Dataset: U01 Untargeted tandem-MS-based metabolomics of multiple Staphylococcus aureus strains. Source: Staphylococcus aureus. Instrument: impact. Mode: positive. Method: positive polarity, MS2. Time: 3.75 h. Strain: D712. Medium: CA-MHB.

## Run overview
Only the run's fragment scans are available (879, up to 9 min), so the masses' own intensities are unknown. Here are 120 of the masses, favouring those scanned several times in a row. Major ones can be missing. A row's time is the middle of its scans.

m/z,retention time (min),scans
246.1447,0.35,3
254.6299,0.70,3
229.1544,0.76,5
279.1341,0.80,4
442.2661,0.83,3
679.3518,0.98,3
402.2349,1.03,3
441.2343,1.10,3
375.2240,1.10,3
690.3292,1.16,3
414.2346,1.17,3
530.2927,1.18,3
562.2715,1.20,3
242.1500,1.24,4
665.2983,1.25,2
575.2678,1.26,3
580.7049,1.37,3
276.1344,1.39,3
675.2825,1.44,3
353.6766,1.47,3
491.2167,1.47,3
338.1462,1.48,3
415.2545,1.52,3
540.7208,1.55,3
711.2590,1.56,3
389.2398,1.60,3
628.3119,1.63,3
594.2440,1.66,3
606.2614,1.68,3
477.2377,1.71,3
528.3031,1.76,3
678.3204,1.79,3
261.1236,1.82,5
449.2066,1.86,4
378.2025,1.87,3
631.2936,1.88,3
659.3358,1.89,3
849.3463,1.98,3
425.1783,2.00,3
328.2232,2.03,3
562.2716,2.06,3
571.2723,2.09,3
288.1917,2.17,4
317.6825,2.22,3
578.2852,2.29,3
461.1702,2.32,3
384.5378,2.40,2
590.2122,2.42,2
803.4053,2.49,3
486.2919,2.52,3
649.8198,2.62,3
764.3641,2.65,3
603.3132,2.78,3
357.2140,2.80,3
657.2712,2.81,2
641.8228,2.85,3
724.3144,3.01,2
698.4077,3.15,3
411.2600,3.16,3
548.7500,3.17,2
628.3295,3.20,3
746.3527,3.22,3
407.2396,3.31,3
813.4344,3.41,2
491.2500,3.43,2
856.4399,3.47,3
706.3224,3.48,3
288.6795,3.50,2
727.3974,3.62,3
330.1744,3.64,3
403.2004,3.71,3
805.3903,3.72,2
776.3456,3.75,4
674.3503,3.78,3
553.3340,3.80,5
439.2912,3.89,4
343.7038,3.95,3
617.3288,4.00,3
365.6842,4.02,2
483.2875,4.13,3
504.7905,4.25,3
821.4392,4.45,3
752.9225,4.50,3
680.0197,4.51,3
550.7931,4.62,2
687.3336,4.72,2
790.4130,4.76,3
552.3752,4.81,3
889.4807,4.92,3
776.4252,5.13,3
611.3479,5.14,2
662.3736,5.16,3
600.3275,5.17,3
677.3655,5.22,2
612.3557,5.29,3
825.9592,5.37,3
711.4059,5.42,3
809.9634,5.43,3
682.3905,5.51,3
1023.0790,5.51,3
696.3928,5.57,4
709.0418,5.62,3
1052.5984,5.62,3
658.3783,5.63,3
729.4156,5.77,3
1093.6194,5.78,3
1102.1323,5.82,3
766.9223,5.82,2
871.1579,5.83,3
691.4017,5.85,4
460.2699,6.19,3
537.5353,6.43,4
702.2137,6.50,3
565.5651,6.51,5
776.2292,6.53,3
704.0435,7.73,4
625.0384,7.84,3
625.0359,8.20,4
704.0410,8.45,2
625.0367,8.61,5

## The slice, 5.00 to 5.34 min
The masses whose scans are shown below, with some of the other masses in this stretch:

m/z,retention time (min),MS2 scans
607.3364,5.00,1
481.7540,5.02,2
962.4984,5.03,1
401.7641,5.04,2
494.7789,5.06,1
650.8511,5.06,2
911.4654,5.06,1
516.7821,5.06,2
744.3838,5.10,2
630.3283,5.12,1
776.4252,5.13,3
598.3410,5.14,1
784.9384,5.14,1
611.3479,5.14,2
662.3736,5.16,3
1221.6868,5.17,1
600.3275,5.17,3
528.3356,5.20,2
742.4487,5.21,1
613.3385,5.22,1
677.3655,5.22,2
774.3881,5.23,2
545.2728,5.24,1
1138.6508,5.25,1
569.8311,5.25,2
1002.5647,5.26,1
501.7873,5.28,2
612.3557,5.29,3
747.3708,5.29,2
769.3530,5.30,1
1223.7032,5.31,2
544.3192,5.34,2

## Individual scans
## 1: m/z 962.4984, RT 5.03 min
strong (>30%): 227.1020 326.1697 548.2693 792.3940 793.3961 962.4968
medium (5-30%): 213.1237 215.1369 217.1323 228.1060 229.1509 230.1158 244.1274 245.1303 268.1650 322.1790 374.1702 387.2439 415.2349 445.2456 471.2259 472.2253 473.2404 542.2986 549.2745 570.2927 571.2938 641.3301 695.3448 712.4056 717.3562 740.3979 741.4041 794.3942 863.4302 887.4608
Losses from the precursor: C2H5NO2 to 887.4608. Assigned ions: 268.1650 C13H22N3O3+, 217.1323 C13H17N2O+. Likely formula C48H67N9O12 ([M+H]+, ion C48H68N9O12+). Estimated probability 0.85.
Structure candidates for C48H67N9O12 [M+H]+, most likely first: 0.14 CC(NC(=O)C(N)C(C)C)C(=O)N1CCCC1C(=O)NC(Cc1ccccc1)C(=O)N1CCCC1C(=O)NC(CCC(=O)O)C(=O)NC(C(=O)NC(Cc1ccccc1)C(=O)NCC(=O)O)C(C)C (in silico) | 0.86 none of these

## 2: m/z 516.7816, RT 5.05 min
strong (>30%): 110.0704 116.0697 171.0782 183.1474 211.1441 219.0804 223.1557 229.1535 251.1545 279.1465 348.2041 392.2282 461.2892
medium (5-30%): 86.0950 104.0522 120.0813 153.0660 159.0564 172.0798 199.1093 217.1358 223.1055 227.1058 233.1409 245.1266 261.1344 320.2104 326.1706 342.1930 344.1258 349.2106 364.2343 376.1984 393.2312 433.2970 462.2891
Fragments with one fitting formula: 120.0813 C8H10N+, 116.0697 C5H10NO2+, 86.0950 C5H12N+.

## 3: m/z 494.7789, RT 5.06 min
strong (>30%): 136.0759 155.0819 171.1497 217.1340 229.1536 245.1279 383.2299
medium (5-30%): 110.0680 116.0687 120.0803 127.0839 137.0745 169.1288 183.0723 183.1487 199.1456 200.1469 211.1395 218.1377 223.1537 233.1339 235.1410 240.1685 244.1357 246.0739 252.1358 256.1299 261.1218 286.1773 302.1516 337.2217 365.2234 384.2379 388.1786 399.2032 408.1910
Fragments with one fitting formula: 171.1497 C9H19N2O+, 136.0759 C8H10NO+, 120.0803 C8H10N+, 116.0687 C5H10NO2+.

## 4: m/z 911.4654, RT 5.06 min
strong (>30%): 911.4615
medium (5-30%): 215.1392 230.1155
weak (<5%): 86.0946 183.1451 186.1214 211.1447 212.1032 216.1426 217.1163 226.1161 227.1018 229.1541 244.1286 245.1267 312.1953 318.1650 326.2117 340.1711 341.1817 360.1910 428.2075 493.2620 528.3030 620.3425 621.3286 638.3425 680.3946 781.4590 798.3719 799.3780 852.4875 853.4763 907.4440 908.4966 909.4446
Likely formula C46H64N8O10 ([M+Na]+, ion C46H64N8NaO10+). Another ion of the same compound would help confirm this. Estimated probability 0.89.

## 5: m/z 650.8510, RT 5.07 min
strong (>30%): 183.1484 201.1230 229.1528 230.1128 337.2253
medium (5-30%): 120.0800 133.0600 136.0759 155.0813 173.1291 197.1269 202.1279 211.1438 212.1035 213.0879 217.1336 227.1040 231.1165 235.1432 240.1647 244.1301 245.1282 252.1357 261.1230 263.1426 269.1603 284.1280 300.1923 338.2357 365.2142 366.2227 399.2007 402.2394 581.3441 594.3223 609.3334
Fragments with one fitting formula: 136.0759 C8H10NO+, 120.0800 C8H10N+.

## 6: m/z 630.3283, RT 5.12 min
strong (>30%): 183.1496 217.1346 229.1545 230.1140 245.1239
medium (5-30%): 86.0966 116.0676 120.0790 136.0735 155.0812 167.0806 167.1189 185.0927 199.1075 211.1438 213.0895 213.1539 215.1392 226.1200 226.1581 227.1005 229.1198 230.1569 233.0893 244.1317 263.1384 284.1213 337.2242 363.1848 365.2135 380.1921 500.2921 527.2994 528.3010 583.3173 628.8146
Fragments with one fitting formula: 86.0966 C5H12N+.

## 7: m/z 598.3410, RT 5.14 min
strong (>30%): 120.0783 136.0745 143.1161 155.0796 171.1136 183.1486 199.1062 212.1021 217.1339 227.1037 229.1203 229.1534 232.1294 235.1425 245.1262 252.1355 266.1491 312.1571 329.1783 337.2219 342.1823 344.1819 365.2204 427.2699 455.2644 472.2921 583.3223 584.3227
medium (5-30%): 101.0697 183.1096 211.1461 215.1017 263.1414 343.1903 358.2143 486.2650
Fragments with one fitting formula: 101.0697 C4H9N2O+.

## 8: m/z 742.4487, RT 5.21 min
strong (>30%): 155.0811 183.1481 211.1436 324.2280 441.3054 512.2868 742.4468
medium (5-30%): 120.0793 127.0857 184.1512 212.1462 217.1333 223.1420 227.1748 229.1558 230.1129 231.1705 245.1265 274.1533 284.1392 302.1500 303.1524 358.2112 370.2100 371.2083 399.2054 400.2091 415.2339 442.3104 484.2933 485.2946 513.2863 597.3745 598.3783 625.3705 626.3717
Assigned ions: 512.2868 C27H38N5O5+, 211.1436 C11H19N2O2+, 183.1481 C10H19N2O+, 155.0811 C7H11N2O2+. [M+H]+ of C38H59N7O8; a weak lead is CCC(C)C(NC(=O)C(NC(=O)C1CCCN1C(=O)C(Cc1ccccc1)NC(=O)C1CCCN1C(=O)CN)C(C)CC)C(=O)NC(C(=O)O)C(C)C or something close to it. Estimated probability 0.52.
Structure candidates for C38H59N7O8 [M+H]+, most likely first: 0.42 CCC(C)C(NC(=O)C(NC(=O)C1CCCN1C(=O)C(Cc1ccccc1)NC(=O)C1CCCN1C(=O)CN)C(C)CC)C(=O)NC(C(=O)O)C(C)C | 0.12 CCC(C)C(NC(=O)C1CCCN1C(=O)C(Cc1ccccc1)NC(=O)C1CCCN1C(=O)CN)C(=O)NC(CC(C)C)C(=O)NC(C(=O)O)C(C)C | 0.46 none of these

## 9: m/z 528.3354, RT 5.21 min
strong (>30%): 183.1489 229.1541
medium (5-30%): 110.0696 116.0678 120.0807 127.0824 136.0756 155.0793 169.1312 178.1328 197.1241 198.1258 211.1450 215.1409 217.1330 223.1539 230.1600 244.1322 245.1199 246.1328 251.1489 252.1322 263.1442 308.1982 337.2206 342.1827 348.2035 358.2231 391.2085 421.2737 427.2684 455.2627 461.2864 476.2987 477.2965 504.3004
Fragments with one fitting formula: 120.0807 C8H10N+.

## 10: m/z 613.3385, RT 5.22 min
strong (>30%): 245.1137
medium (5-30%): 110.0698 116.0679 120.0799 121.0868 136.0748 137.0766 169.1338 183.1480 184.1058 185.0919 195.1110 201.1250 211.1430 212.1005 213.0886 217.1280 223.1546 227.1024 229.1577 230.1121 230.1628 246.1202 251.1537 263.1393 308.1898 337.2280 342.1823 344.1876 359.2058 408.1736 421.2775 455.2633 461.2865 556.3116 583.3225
Fragments with one fitting formula: 169.1338 C9H17N2O+, 120.0799 C8H10N+.

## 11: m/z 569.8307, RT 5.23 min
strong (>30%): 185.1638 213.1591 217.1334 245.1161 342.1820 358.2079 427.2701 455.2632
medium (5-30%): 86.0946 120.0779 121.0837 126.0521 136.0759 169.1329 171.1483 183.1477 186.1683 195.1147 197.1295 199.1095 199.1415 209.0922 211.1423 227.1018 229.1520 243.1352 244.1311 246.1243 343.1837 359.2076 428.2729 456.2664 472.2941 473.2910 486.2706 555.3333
Fragments with one fitting formula: 136.0759 C8H10NO+, 86.0946 C5H12N+.

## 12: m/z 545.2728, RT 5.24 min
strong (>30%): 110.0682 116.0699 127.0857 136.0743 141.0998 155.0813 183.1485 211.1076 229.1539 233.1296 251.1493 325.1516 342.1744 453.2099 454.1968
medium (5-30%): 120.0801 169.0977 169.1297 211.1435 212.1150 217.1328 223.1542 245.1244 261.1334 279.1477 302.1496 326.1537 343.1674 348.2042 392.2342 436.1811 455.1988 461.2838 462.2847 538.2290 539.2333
Fragments with one fitting formula: 120.0801 C8H10N+, 116.0699 C5H10NO2+.

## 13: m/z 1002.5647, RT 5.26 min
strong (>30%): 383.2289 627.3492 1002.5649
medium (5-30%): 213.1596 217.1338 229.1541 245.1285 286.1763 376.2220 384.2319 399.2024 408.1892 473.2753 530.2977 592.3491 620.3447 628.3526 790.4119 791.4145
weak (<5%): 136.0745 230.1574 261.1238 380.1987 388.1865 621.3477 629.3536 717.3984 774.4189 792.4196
Assigned ions: 229.1541 C11H21N2O3+, 217.1338 C13H17N2O+, 213.1596 C11H21N2O2+. Likely formula C52H75N9O11 ([M+H]+, ion C52H76N9O11+). Estimated probability 0.88.

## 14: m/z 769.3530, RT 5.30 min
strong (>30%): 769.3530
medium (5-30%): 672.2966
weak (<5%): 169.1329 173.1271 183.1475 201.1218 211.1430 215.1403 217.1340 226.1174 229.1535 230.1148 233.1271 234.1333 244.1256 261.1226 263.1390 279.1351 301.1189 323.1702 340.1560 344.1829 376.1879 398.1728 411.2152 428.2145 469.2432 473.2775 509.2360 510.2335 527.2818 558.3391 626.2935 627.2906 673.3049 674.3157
Likely formula C39H50N6O9 ([M+Na]+, ion C39H50N6NaO9+). Estimated probability 0.89. Class: Polypeptides. Another ion of the same compound would help confirm this.

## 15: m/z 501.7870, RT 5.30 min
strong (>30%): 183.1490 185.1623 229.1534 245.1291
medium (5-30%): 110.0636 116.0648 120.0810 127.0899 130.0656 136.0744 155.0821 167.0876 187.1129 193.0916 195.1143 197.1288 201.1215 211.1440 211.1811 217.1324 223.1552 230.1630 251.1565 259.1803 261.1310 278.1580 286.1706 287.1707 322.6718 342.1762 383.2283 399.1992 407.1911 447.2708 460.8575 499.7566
Fragments with one fitting formula: 130.0656 C9H8N+, 120.0810 C8H10N+.

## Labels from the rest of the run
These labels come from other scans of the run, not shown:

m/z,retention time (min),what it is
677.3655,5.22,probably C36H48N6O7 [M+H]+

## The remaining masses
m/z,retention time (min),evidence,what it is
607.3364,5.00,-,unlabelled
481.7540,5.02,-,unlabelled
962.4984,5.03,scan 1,probably C48H67N9O12 [M+H]+
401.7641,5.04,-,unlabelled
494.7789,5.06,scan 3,unlabelled
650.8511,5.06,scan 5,unlabelled
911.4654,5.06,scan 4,probably C46H64N8O10 [M+Na]+
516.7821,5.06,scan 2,unlabelled
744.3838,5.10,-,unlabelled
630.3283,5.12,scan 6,unlabelled
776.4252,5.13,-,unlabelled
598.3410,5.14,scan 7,unlabelled
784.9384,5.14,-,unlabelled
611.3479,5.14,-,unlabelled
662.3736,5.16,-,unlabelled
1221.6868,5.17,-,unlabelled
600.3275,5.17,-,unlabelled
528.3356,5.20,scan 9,unlabelled
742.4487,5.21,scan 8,"tentatively CCC(C)C(NC(=O)C(NC(=O)C1CCCN1C(=O)C(Cc1ccccc1)NC(=O)C1CCCN1C(=O)CN)C(C)CC)C(=O)NC(C(=O)O)C(C)C or an isomer, C38H59N7O8 [M+H]+"
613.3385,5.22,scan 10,unlabelled
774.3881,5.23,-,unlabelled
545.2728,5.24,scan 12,unlabelled
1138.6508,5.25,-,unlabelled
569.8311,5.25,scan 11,unlabelled
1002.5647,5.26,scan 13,probably C52H75N9O11 [M+H]+
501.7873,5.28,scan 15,unlabelled
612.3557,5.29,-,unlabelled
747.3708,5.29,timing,probably [M+H]+ of the molecule that gives 769.3530 (C39H50N6O9)
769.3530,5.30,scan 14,probably C39H50N6O9 [M+Na]+
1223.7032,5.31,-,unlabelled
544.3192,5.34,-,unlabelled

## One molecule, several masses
- At 5.30 min, 2 masses probably come from one molecule, C39H50N6O9: 769.3530 [M+Na]+ and 747.3708 [M+H]+.